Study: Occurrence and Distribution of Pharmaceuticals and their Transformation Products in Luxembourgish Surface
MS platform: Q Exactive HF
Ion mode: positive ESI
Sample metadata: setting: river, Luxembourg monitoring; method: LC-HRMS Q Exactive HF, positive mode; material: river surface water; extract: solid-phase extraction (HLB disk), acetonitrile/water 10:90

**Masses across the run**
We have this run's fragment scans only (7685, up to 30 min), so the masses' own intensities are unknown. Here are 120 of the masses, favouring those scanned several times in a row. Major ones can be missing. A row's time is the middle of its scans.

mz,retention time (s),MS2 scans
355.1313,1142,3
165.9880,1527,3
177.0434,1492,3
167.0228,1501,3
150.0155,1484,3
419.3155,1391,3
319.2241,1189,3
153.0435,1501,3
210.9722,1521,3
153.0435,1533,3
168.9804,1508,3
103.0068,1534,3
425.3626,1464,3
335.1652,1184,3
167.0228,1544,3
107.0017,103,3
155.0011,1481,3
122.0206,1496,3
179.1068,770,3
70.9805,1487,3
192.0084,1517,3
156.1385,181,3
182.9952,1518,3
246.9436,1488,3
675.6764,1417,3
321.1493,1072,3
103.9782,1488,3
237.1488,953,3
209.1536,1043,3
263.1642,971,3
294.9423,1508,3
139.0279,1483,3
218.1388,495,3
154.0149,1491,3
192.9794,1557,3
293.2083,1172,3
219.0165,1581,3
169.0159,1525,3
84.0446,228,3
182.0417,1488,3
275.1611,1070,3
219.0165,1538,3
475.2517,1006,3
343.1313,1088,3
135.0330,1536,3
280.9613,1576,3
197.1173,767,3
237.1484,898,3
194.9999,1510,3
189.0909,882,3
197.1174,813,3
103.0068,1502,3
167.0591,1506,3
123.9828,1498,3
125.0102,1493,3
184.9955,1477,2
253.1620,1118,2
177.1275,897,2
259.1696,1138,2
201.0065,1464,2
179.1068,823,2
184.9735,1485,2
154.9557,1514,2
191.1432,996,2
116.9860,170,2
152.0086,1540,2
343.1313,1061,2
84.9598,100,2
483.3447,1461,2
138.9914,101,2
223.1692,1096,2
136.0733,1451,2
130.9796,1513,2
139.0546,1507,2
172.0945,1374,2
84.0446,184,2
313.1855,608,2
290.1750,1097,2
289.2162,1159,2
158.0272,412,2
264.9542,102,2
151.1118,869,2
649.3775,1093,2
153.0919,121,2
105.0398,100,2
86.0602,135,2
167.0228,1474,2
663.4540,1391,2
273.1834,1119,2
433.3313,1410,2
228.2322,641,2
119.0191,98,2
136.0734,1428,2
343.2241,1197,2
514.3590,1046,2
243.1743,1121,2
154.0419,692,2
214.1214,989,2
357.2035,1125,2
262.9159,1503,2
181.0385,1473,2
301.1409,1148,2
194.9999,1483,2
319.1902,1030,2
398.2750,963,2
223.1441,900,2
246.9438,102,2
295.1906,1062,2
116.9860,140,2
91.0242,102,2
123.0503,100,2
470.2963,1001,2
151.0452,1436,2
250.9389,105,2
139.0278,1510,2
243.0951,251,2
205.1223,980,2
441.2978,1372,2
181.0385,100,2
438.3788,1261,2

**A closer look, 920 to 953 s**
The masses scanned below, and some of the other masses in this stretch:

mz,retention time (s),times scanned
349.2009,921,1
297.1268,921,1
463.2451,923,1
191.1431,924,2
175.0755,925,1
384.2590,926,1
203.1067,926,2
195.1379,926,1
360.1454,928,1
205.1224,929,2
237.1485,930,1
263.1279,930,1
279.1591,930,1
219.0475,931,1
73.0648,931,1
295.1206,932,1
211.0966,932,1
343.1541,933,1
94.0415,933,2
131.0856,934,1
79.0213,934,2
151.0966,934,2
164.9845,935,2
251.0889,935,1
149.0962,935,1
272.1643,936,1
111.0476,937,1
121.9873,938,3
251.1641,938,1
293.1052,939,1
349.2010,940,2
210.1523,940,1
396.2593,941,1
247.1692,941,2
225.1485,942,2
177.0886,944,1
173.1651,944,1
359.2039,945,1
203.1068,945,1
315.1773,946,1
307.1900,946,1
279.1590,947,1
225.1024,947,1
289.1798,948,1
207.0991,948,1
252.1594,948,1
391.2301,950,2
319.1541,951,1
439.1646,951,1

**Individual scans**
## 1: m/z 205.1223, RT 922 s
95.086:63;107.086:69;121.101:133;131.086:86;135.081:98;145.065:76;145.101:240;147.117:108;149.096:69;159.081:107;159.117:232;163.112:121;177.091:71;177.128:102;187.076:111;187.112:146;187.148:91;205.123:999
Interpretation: The ion is C13H17O2+. (p = 1.00).
Annotated peaks: 205.123 precursor; 187.112 C13H15O+ (H2O lost); 177.128 C12H17O+ (CO lost); 177.091 C11H13O2+ (C2H4 lost); 163.112 C11H15O+ (C2H2O lost); 159.117 C12H15+ (CH2O2 lost); 159.081 C11H11O+ (C2H6O lost); 149.096 C10H13O+ (C3H4O lost); 147.117 C11H15+ (C2H2O2 lost); 145.101 C11H13+ (C2H4O2 lost); 145.065 C10H9O+ (C3H8O lost); 135.081 C9H11O+ (C4H6O lost); 131.086 C10H11+ (C3H6O2 lost); 121.101 C9H13+ (C4H4O2 lost); 107.086 C8H11+ (C5H6O2 lost); 95.086 C7H11+

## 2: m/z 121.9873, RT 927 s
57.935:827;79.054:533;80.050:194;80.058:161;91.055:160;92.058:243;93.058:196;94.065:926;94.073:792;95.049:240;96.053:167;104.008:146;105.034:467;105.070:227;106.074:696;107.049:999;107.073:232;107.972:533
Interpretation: No confident match or formula.

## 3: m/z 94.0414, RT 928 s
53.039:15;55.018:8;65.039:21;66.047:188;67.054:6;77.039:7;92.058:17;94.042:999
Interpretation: Mass differences fit CO to 66.047. By mass alone: 65.039 C5H5+, 53.039 C4H5+.

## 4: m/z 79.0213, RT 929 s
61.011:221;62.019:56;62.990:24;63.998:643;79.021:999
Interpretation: C2H6OS, seen as [M+H]+; assigned to Dimethyl sulfoxide, C[S+](C)[O-]. (p = 0.90).
Annotated peaks: 79.021 precursor; 61.011 C2H5S+ (H2O lost)
Chance of each structure for C2H6OS [M+H]+: 0.90 Dimethyl sulfoxide, C[S+](C)[O-]; 0.10 not listed

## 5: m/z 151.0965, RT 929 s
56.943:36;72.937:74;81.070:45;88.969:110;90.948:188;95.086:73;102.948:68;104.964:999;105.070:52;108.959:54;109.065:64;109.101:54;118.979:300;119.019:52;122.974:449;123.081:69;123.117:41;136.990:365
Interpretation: C6H15O4+; most likely C6H14O4 as [M+H]+. No structure assigned. Much of the strong signal is not assigned to this ion.

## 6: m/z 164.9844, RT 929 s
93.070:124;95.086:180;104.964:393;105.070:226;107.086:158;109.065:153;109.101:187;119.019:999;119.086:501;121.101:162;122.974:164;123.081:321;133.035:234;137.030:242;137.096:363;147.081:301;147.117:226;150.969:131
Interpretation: Reads as iron adduct ion (FeC3H9O4+). A better scan would help confirm this. (p = 0.95)

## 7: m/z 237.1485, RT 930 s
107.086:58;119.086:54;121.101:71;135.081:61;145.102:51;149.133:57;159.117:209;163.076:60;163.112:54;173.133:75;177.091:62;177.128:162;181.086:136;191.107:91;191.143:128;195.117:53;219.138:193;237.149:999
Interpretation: C14H21O3+; most likely C14H20O3 as [M+H]+. No structure assigned. (p = 0.86).
Annotated peaks: 237.149 precursor; 219.138 C14H19O2+ (H2O lost); 191.143 C13H19O+ (CH2O2 lost); 191.107 C12H15O2+ (C2H6O lost); 181.086 C10H13O3+ (C4H8 lost); 177.128 C12H17O+ (C2H4O2 lost); 177.091 C11H13O2+ (C3H8O lost); 173.133 C13H17+ (CH2O2 + H2O lost); 163.112 C11H15O+ (C3H6O2 lost); 163.076 C10H11O2+ (C4H10O lost); 159.117 C12H15+ (C2H6O3 lost); 149.133 C11H17+ (C3H4O3 lost); 145.102 C11H13+ (C3H8O3 lost); 135.081 C9H11O+; 121.101 C9H13+; 119.086 C9H11+; 107.086 C8H11+

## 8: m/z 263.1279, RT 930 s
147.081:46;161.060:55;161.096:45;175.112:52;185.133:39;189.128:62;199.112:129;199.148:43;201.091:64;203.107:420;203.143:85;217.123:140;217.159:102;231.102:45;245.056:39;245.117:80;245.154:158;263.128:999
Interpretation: The ion is C15H19O4+. (p = 1.00).
Annotated peaks: 263.128 precursor; 245.117 C15H17O3+ (H2O lost); 231.102 C14H15O3+ (CH4O lost); 217.123 C14H17O2+ (CH2O2 lost); 203.107 C13H15O2+ (C2H4O2 lost); 201.091 C13H13O2+ (C2H6O2 lost); 199.112 C14H15O+ (CH2O2 + H2O lost); 189.128 C13H17O+ (C2H2O3 lost); 185.133 C14H17+ (CH2O4 lost); 175.112 C12H15O+ (C3H4O3 lost); 161.096 C11H13O+; 161.060 C10H9O2+; 147.081 C10H11O+

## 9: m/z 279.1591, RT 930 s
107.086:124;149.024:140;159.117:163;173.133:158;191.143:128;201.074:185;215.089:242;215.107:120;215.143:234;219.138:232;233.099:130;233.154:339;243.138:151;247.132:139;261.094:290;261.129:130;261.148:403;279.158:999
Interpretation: The ion is C16H23O4+. (p = 1.00).
Annotated peaks: 279.158 precursor; 261.148 C16H21O3+ (H2O lost); 243.138 C16H19O2+ (2 H2O lost); 233.154 C15H21O2+ (CH2O2 lost); 219.138 C14H19O2+ (C2H4O2 lost); 215.143 C15H19O+ (CH2O2 + H2O lost); 215.107 C14H15O2+; 191.143 C13H19O+ (C3H4O3 lost); 173.133 C13H17+; 159.117 C12H15+; 149.024 C8H5O3+; 107.086 C8H11+

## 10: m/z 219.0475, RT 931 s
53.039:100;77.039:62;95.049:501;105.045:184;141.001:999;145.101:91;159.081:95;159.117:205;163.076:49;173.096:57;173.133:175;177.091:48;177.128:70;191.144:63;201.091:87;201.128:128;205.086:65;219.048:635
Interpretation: [M+H]+ of C12H10O2S, probably Diphenylsulfone, O=S(=O)(c1ccccc1)c1ccccc1. (p = 0.78).
Annotated peaks: 219.048 precursor; 159.081 C11H11O+ (COS lost); 141.001 C6H5O2S+ (piece *S(=O)(=O)c1ccccc1); 95.049 C6H7O+; 77.039 C6H5+ phenyl; 53.039 C4H5+
Chance of each structure for C12H10O2S [M+H]+: 0.78 Diphenylsulfone, O=S(=O)(c1ccccc1)c1ccccc1; 0.22 not listed

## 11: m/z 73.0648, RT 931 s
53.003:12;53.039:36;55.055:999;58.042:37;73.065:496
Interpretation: C4H9O+; most likely C4H8O as [M+H]+. No structure assigned. (p = 0.95).
Annotated peaks: 73.065 precursor; 55.055 C4H7+ (H2O lost)
Chance of each structure for C4H8O [M+H]+: 0.47 Butanone, CCC(C)=O; 0.11 2-methylpropanal, CC(C)C=O; 0.42 not listed

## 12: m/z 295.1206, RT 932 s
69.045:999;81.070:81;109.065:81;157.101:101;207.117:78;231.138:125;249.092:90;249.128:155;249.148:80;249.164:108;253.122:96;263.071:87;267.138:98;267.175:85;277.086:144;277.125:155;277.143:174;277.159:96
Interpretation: Tentative composition C15H20ClN2O2+. (p = 0.58).
Annotated peaks: 277.086 C15H16ClNO2+•; 231.138 C15H19O2+ (HClN2 lost); 157.101 C12H13+; 109.065 C7H9O+; 81.070 C6H9+; 69.045 C3H5N2+
Chance of each structure for C15H19ClN2O2 [M+H]+: 0.38 1-(4-chlorophenoxy)-1-imidazol-1-yl-3,3-dimethylbutan-2-ol, CC(C)(C)C(O)C(Oc1ccc(Cl)cc1)n1ccnc1; 0.62 not listed

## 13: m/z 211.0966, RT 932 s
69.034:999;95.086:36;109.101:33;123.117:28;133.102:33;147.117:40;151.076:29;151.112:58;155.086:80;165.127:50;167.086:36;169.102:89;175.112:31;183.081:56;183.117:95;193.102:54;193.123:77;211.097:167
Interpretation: The ion is C11H15O4+. (p = 0.97).
Annotated peaks: 211.097 precursor; 69.034 C4H5O+

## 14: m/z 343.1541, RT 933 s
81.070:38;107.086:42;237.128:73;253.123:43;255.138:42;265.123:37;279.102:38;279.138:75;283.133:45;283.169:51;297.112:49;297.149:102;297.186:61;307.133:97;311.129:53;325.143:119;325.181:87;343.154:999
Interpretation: The ion is C20H23O5+. (p = 0.99).
Annotated peaks: 343.154 precursor; 325.143 C20H21O4+ (H2O lost); 311.129 C19H19O4+ (CH4O lost); 307.133 C20H19O3+ (2 H2O lost); 297.149 C19H21O3+ (CH2O2 lost); 297.112 C18H17O4+ (C2H6O lost); 283.133 C18H19O3+ (C2H4O2 lost); 279.138 C19H19O2+ (CH2O2 + H2O lost); 279.102 C18H15O3+; 265.123 C18H17O2+ (C2H6O3 lost); 255.138 C17H19O2+ (C3H4O3 lost); 253.123 C17H17O2+ (C3H6O3 lost); 237.128 C17H17O+; 107.086 C8H11+; 81.070 C6H9+

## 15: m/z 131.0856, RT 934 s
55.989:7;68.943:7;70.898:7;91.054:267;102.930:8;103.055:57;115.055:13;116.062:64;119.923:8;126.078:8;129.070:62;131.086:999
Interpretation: The ion is C10H11+. (p = 1.00). Likely class: Benzene and substituted derivatives.
Annotated peaks: 131.086 precursor; 116.062 C9H8+•; 115.055 C9H7+ (CH4 lost); 103.055 C8H7+ (C2H4 lost); 91.054 C7H7+ (C3H4 lost)

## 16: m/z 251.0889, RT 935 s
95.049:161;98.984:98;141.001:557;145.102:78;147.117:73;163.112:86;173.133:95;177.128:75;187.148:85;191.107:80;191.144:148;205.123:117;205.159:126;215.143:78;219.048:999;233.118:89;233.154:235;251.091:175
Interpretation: Tentative composition C11H16NaO5+. Another ion of the same compound would help confirm this. Much of the strong signal is not assigned to this ion.

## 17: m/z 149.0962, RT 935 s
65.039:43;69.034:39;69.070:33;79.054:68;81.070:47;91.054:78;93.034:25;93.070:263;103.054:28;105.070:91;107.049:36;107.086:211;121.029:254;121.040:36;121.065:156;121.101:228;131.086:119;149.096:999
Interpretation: The ion is C10H13O+. (p = 1.00).
Annotated peaks: 149.096 precursor; 131.086 C10H11+ (H2O lost); 121.101 C9H13+ (CO lost); 121.065 C8H9O+ (C2H4 lost); 107.086 C8H11+ (C2H2O lost); 107.049 C7H7O+ (C3H6 lost); 105.070 C8H9+ (C2H4O lost); 103.054 C8H7+ (C2H6O lost); 93.070 C7H9+ (C3H4O lost); 93.034 C6H5O+ (C4H8 lost); 91.054 C7H7+ (C3H6O lost); 81.070 C6H9+ (C4H4O lost); 79.054 C6H7+ (C4H6O lost); 69.070 C5H9+ (C5H4O lost); 69.034 C4H5O+ (C6H8 lost); 65.039 C5H5+ (C5H8O lost)

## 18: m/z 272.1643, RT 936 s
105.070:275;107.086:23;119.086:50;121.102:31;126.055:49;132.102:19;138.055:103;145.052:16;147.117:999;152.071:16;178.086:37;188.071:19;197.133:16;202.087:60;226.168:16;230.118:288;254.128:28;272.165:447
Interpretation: The ion is C17H22NO2+. (p = 0.99).
Annotated peaks: 272.165 precursor; 230.118 C14H16NO2+ (C3H6 lost); 202.087 C12H12NO2+ (C5H10 lost); 147.117 C11H15+; 138.055 C7H8NO2+; 126.055 C6H8NO2+; 119.086 C9H11+; 105.070 C8H9+

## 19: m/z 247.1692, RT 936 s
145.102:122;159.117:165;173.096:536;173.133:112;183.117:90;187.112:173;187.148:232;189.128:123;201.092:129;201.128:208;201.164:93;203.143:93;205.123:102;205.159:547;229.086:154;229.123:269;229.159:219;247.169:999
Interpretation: The ion is C16H23O2+. (p = 0.99).
Annotated peaks: 247.169 precursor; 229.159 C16H21O+ (H2O lost); 205.159 C14H21O+ (C2H2O lost); 205.123 C13H17O2+ (C3H6 lost); 203.143 C14H19O+ (C2H4O lost); 201.164 C15H21+ (CH2O2 lost); 201.128 C14H17O+ (C2H6O lost); 189.128 C13H17O+ (C3H6O lost); 187.148 C14H19+ (C2H4O2 lost); 187.112 C13H15O+ (C3H8O lost); 183.117 C14H15+; 173.133 C13H17+ (C3H6O2 lost); 173.096 C12H13O+ (C4H10O lost); 159.117 C12H15+ (C4H8O2 lost); 145.102 C11H13+

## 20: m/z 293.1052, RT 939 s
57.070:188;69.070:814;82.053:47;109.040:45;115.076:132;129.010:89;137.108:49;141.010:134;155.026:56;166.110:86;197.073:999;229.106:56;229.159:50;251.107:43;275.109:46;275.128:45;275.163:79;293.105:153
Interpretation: Level 3: C15H17ClN2O2 | [M+H]+ | Climbazole or isomer | CC(C)(C)C(=O)C(Oc1ccc(Cl)cc1)n1ccnc1.
Annotated peaks: 293.105 precursor; 197.073 C11H14ClO+ (C4H4N2O lost); 155.026 C8H8ClO+; 141.010 C7H6ClO+; 137.108 C8H13N2+; 129.010 C6H6ClO+; 115.076 C6H11O2+; 109.040 C5H5N2O+; 69.070 C5H9+; 57.070 C4H9+

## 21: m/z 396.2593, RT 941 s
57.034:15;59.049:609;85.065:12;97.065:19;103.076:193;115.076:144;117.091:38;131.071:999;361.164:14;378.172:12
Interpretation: C18H38NO8+; most likely C18H34O8 as [M+NH4]+. No structure assigned. (p = 0.93).
Annotated peaks: 131.071 C6H11O3+; 115.076 C6H11O2+; 103.076 C5H11O2+; 59.049 C3H7O+

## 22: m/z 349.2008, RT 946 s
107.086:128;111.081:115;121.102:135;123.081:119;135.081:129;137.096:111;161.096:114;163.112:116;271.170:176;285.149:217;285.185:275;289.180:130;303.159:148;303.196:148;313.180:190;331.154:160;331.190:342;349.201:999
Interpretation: The ion is C20H29O5+. (p = 1.00).
Annotated peaks: 349.201 precursor; 331.190 C20H27O4+ (H2O lost); 313.180 C20H25O3+ (2 H2O lost); 303.196 C19H27O3+ (CH2O2 lost); 303.159 C18H23O4+ (C2H6O lost); 289.180 C18H25O3+ (C2H4O2 lost); 285.185 C19H25O2+ (CH2O2 + H2O lost); 285.149 C18H21O3+; 271.170 C18H23O2+ (C2H6O3 lost); 163.112 C11H15O+; 161.096 C11H13O+; 137.096 C9H13O+; 135.081 C9H11O+; 123.081 C8H11O+; 121.102 C9H13+; 111.081 C7H11O+; 107.086 C8H11+

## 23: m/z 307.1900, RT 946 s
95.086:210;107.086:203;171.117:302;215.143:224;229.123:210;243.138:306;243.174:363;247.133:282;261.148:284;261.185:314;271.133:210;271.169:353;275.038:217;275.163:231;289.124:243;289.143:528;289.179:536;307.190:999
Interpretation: The ion is C18H27O4+. (p = 0.97).
Annotated peaks: 307.190 precursor; 289.179 C18H25O3+ (H2O lost); 271.169 C18H23O2+ (2 H2O lost); 261.185 C17H25O2+ (CH2O2 lost); 261.148 C16H21O3+ (C2H6O lost); 247.133 C15H19O3+ (C3H8O lost); 243.174 C17H23O+ (CH2O2 + H2O lost); 243.138 C16H19O2+; 229.123 C15H17O2+; 215.143 C15H19O+ (C3H8O3 lost); 171.117 C13H15+; 107.086 C8H11+; 95.086 C7H11+

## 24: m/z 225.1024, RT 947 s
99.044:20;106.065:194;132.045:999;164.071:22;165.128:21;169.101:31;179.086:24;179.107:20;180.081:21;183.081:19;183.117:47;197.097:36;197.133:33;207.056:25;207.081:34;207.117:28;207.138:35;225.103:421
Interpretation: The ion is C14H13N2O+. (p = 1.00).
Annotated peaks: 225.103 precursor; 132.045 C8H6NO+ (C6H7N lost); 106.065 C7H8N+

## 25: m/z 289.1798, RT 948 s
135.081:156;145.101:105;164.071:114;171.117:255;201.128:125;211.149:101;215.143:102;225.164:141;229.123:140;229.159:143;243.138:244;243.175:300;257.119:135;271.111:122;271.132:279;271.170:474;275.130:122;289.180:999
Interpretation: The ion is C18H25O3+. (p = 0.99).
Annotated peaks: 289.180 precursor; 271.170 C18H23O2+ (H2O lost); 243.175 C17H23O+ (CH2O2 lost); 243.138 C16H19O2+ (C2H6O lost); 229.159 C16H21O+ (C2H4O2 lost); 229.123 C15H17O2+ (C3H8O lost); 225.164 C17H21+ (CH2O2 + H2O lost); 215.143 C15H19O+ (C3H6O2 lost); 211.149 C16H19+ (C2H6O3 lost); 201.128 C14H17O+ (C4H8O2 lost); 171.117 C13H15+; 145.101 C11H13+; 135.081 C9H11O+
Chance of each structure for C18H24O3 [M+H]+: 0.05 CC(=O)C=CC=C(C)C=CC1=C(C)C(=O)C(O)CC1(C)C; 0.03 CC12CC3CC1CC1(C=CC(=O)C(C)(CCC(=O)O)C31)C2; 0.03 Refisolone, CC12CCC3C(CCC4=CC(=O)CCC43O)C1CC1OC12; 0.89 not listed

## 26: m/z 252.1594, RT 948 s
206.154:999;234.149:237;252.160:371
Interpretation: C14H22NO3+; most likely C14H21NO3 as [M+H]+. No structure assigned. (p = 0.93).
Annotated peaks: 252.160 precursor; 234.149 C14H20NO2+ (H2O lost); 206.154 C13H20NO+ (CH2O2 lost)
Chance of each structure for C14H21NO3 [M+H]+: 0.10 CC(C)CC(NCCc1ccc(O)cc1)C(=O)O; 0.06 8-(5-hydroxy-6-methyl-2-pyridinyl)octanoic acid, Cc1nc(CCCCCCCC(=O)O)ccc1O; 0.05 2-[(2-hydroxy-2-phenylethyl)amino]-4-methylpentanoic acid, CC(C)CC(NCC(O)c1ccccc1)C(=O)O; 0.79 not listed

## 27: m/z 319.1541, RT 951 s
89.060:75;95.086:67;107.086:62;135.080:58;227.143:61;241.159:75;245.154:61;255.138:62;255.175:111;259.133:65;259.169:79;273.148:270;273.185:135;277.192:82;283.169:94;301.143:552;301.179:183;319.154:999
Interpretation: C18H23O5+; most likely C18H22O5 as [M+H]+. No structure assigned. (p = 0.84).
Annotated peaks: 319.154 precursor; 301.143 C18H21O4+ (H2O lost); 273.148 C17H21O3+ (CH2O2 lost); 259.133 C16H19O3+ (C2H4O2 lost); 255.138 C17H19O2+ (CH2O2 + H2O lost); 245.154 C16H21O2+ (C2H2O3 lost); 241.159 C17H21O+ (CH2O4 lost); 227.143 C16H19O+ (C2H4O4 lost); 135.080 C9H11O+; 107.086 C8H11+; 95.086 C7H11+

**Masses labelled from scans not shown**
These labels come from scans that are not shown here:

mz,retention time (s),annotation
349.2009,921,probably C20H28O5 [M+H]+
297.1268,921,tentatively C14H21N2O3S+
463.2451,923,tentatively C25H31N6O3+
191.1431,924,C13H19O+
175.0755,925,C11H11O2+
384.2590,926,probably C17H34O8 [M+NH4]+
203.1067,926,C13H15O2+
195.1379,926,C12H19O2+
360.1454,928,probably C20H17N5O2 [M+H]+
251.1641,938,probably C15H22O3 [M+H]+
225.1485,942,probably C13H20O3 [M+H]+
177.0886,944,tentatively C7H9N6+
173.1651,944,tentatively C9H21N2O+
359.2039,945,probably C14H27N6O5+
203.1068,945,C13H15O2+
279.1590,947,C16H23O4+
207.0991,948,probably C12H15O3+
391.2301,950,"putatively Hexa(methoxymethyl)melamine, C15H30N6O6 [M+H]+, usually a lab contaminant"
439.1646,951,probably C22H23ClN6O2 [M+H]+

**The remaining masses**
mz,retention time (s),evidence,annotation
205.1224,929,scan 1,C13H17O2+
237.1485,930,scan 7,probably C14H20O3 [M+H]+
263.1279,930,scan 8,C15H19O4+
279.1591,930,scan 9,C16H23O4+
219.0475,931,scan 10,"likely Diphenylsulfone, C12H10O2S [M+H]+, usually a lab contaminant"
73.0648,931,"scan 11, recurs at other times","probably C4H8O [M+H]+ (perhaps background, or a peak's tail)"
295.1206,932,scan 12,tentatively C15H20ClN2O2+
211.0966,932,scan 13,C11H15O4+
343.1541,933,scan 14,C20H23O5+
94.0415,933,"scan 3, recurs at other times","no label (perhaps background, or a peak's tail)"
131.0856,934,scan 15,C10H11+
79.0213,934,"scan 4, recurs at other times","Dimethyl sulfoxide, C2H6OS [M+H]+, usually a lab contaminant (perhaps background, or a peak's tail)"
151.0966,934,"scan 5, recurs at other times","probably C6H14O4 [M+H]+ (the spectrum may be mixed) (perhaps background, or a peak's tail)"
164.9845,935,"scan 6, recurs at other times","probably an iron adduct ion (perhaps background, or a peak's tail)"
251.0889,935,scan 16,tentatively C11H16NaO5+ (the spectrum may be mixed)
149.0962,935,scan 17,C10H13O+
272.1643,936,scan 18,C17H22NO2+
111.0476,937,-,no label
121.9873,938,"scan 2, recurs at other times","no label (perhaps background, or a peak's tail)"
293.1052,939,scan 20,"tentatively Climbazole or an isomer, C15H17ClN2O2 [M+H]+"
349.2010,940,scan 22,C20H29O5+
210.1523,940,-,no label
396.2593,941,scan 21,probably C18H34O8 [M+NH4]+
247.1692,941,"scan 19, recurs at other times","C16H23O2+ (perhaps background, or a peak's tail)"
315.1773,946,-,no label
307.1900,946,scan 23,C18H27O4+
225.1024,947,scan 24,C14H13N2O+
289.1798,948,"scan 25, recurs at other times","C18H25O3+ (perhaps background, or a peak's tail)"
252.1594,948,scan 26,probably C14H21NO3 [M+H]+
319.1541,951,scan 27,probably C18H22O5 [M+H]+